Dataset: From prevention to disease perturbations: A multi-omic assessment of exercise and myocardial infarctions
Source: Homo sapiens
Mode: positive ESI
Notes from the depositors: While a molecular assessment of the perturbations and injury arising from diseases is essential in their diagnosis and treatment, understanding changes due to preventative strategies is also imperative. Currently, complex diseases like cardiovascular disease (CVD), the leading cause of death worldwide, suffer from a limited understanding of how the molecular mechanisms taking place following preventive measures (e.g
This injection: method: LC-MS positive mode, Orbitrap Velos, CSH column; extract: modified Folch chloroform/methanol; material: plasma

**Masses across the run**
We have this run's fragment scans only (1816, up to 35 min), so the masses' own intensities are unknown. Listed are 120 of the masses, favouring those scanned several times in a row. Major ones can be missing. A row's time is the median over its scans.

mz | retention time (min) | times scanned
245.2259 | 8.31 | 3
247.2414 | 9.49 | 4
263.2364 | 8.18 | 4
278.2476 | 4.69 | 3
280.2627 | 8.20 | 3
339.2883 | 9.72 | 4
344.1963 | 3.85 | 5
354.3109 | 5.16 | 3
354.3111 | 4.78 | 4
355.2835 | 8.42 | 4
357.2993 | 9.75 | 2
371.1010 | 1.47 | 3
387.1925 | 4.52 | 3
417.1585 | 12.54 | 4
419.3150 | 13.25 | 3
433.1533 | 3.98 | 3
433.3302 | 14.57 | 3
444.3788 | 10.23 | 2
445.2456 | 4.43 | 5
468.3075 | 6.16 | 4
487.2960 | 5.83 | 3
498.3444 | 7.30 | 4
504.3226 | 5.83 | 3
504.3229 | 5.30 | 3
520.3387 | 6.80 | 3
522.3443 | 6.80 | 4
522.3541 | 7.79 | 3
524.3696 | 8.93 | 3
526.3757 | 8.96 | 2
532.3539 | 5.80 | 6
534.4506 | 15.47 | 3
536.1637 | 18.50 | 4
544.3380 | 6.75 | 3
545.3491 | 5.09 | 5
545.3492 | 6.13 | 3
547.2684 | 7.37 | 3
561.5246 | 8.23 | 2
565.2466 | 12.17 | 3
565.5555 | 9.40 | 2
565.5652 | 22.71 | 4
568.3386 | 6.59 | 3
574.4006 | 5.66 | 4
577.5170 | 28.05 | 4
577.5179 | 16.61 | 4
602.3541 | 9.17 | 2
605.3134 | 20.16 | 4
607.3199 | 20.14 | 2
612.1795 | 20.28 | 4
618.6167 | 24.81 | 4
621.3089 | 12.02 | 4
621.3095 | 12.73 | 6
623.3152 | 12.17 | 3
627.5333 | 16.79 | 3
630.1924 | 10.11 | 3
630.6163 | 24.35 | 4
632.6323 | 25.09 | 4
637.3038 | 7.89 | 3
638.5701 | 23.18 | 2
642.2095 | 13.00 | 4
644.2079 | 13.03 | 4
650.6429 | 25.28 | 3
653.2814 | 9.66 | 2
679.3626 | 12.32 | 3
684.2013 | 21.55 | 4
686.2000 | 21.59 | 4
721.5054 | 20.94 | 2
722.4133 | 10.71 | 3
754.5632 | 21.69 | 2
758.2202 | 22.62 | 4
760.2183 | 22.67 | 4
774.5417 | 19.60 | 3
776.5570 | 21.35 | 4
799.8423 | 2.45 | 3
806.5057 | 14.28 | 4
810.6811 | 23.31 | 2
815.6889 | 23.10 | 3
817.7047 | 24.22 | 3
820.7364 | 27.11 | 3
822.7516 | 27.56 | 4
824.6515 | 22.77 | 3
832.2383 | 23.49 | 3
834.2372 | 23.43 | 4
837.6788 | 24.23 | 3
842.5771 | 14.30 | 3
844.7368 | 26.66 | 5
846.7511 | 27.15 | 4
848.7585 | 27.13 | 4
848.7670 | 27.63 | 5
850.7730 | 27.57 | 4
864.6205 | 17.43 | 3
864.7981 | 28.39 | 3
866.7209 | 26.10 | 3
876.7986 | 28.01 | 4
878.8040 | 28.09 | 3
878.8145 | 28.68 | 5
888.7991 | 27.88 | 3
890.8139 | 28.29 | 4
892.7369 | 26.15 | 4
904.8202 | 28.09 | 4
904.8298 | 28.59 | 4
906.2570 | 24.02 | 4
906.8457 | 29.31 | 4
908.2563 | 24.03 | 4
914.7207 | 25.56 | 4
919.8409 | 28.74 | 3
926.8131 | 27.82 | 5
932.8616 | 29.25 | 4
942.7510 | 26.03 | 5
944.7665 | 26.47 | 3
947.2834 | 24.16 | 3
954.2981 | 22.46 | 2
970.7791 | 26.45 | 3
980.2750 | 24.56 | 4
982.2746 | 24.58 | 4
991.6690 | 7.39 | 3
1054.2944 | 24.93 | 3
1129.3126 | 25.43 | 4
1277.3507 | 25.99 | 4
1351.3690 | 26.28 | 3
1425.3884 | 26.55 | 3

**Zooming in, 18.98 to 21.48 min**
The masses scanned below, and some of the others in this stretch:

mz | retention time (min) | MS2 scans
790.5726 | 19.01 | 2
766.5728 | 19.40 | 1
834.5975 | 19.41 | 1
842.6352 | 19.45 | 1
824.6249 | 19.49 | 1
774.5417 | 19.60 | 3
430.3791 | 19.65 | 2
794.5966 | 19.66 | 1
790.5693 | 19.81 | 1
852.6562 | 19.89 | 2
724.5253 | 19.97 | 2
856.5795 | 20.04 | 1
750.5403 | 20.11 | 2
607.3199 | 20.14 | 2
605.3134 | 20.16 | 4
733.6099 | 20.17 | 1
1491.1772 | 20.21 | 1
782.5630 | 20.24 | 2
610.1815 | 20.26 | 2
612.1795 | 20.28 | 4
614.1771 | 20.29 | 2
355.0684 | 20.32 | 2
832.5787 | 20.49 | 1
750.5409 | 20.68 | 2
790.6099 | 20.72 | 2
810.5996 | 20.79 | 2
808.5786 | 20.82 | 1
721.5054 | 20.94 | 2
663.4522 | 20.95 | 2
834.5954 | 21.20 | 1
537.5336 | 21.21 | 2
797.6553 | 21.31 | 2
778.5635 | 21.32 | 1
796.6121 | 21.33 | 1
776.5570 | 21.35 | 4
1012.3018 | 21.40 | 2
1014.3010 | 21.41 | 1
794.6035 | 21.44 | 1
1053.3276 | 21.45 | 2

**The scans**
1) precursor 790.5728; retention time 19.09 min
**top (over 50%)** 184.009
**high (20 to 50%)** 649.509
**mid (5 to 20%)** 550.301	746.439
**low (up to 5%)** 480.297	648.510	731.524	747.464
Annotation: Tentative composition C46H81NO7P+. A better scan would help confirm this.

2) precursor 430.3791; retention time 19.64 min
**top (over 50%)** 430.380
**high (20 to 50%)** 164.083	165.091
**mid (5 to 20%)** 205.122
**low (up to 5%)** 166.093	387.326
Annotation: Formula candidates: C25H53NO2P+, score 0.11. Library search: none.

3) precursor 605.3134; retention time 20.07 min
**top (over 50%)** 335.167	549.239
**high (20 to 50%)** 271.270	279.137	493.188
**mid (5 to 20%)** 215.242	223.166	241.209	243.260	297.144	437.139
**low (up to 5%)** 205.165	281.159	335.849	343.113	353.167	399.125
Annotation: Likely Bis (2,4-di-tert-butylphenyl) pentaerythritol diphosphite, CC(C)(C)c1ccc(OP2OCC3(CO2)COP(Oc2ccc(C(C)(C)C)cc2C(C)(C)C)OC3)c(C(C)(C)C)c1 (C33H50O6P2, [M+H]+). Likely class: Benzene and substituted derivatives. A better scan would help confirm this.
Structure candidates for C33H50O6P2 [M+H]+, most likely first:
- Bis (2,4-di-tert-butylphenyl) pentaerythritol diphosphite, CC(C)(C)c1ccc(OP2OCC3(CO2)COP(Oc2ccc(C(C)(C)C)cc2C(C)(C)C)OC3)c(C(C)(C)C)c1, p=0.73
- something else, p=0.27

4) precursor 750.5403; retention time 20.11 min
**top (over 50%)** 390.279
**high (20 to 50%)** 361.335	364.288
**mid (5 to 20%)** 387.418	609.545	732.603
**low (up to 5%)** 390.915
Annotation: Tentative composition C43H77NO7P+. Likely class: Glycerophospholipids.

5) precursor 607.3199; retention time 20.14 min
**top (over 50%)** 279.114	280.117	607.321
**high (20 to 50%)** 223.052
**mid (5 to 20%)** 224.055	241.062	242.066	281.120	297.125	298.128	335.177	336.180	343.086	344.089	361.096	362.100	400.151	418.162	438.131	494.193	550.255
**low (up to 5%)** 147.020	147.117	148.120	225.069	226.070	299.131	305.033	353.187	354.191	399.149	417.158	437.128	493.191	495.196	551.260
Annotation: Tentative composition C33H51O6P2+. What was isolated is the M+2 isotope of that ion.

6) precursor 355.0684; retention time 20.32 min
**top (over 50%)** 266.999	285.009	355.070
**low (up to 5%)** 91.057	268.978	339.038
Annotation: Likely siloxane background ion.

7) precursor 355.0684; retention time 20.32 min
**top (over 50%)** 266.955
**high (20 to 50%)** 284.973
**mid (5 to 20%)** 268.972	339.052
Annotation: Likely inorganic or metal-containing ion.

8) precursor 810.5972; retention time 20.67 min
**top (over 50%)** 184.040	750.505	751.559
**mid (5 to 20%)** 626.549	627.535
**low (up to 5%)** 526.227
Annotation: Peaks explained: 627.535 C41H71O4+, 184.040 C11H6NO2+. Tentative composition C46H85NO8P+.

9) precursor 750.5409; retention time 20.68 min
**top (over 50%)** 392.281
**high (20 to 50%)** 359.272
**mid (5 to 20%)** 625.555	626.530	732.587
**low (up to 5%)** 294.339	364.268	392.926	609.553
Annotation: Tentative composition C43H77NO7P+. A better scan would help confirm this.

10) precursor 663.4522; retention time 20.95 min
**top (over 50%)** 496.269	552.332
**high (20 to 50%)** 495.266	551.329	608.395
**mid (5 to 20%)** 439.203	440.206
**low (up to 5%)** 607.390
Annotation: Likely Tris(2,4-di-tert-butylphenyl)phosphate, CC(C)(C)c1ccc(OP(=O)(Oc2ccc(C(C)(C)C)cc2C(C)(C)C)Oc2ccc(C(C)(C)C)cc2C(C)(C)C)c(C(C)(C)C)c1 (C42H63O4P, [M+H]+).

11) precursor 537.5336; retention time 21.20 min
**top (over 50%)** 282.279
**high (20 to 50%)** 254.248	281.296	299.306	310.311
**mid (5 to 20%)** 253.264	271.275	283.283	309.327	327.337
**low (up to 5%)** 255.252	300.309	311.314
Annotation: Assigned product ions: 299.306 C18H39N2O+, 282.279 C18H36NO+. [M+H]+ of C34H68N2O2; a weak lead is N-[2-(hexadecanoylamino)ethyl]hexadecanamide, CCCCCCCCCCCCCCCC(=O)NCCNC(=O)CCCCCCCCCCCCCCC or something close to it. Likely class: Fatty Acyls.

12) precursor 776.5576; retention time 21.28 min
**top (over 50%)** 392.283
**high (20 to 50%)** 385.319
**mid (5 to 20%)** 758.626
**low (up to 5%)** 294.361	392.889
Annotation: Tentative composition C45H79NO7P+.

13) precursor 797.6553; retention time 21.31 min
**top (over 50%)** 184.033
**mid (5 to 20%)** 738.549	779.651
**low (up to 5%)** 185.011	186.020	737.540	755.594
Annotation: Ion formula C46H90N2O6P+; adduct and structure open. A better scan would help confirm this.

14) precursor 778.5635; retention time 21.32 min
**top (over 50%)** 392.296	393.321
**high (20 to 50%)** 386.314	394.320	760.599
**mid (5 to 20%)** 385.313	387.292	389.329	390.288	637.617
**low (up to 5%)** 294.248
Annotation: Tentative composition C45H79NO7P+. What was isolated is the M+2 isotope of that ion.

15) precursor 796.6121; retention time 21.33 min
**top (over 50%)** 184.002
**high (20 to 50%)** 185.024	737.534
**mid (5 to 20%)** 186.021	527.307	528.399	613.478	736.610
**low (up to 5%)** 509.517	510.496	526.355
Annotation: Tentative composition C46H85NO7P+. What was isolated is the M+2 isotope of that ion.

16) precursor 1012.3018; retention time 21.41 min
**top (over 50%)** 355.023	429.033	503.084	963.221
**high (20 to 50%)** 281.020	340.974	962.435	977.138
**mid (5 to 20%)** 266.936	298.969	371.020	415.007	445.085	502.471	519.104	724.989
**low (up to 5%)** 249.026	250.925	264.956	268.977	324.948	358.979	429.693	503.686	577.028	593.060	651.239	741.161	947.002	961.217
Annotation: Likely siloxane background ion. A better scan would help confirm this.

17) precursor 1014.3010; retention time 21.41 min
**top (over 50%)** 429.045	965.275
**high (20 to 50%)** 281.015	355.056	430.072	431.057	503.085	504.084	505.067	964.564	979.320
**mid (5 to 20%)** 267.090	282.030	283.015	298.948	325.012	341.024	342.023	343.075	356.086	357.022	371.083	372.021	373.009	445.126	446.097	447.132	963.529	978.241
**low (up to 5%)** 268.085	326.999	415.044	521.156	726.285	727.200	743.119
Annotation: Likely siloxane background ion. A better scan would help confirm this.

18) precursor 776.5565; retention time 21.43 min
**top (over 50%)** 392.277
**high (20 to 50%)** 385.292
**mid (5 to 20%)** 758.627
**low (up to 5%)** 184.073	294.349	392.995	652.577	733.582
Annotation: Tentative composition C45H79NO7P+.

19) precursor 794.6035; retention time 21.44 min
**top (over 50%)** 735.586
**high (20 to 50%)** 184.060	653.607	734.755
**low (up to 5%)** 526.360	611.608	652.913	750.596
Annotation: Tentative composition C46H85NO7P+.

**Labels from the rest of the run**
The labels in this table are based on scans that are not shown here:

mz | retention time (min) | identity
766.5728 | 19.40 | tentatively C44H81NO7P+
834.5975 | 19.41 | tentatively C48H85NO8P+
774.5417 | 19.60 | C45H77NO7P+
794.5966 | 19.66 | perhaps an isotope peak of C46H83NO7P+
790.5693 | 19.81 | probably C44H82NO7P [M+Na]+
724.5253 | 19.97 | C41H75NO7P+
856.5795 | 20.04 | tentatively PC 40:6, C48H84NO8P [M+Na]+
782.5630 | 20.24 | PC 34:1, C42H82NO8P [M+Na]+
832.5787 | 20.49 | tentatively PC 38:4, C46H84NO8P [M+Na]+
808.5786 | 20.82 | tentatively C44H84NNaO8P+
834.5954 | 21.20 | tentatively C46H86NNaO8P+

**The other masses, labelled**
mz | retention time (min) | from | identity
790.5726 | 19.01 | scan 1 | tentatively C46H81NO7P+
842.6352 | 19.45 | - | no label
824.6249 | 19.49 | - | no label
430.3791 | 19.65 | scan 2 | no label
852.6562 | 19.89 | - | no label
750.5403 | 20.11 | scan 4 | tentatively C43H77NO7P+
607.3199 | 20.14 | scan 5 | perhaps an isotope peak of C33H51O6P2+
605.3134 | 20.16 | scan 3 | likely Bis (2,4-di-tert-butylphenyl) pentaerythritol diphosphite, C33H50O6P2 [M+H]+, usually a lab contaminant
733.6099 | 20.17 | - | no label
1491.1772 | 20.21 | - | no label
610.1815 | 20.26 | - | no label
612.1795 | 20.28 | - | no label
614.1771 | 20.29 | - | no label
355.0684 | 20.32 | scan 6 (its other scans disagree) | probably a siloxane background ion
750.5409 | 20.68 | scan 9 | tentatively C43H77NO7P+
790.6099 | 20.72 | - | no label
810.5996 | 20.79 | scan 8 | tentatively C46H85NO8P+
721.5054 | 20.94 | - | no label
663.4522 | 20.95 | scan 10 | likely Tris(2,4-di-tert-butylphenyl)phosphate, C42H63O4P [M+H]+, usually a lab contaminant
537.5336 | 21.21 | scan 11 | tentatively N-[2-(hexadecanoylamino)ethyl]hexadecanamide or an isomer, C34H68N2O2 [M+H]+, usually a lab contaminant
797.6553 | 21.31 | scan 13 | probably C46H90N2O6P+
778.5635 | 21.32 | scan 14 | perhaps an isotope peak of C45H79NO7P+
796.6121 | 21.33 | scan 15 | perhaps an isotope peak of C46H85NO7P+
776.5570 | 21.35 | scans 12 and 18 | tentatively C45H79NO7P+
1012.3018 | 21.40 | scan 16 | probably a siloxane background ion
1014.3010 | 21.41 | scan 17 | probably a siloxane background ion
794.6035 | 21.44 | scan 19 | tentatively C46H85NO7P+
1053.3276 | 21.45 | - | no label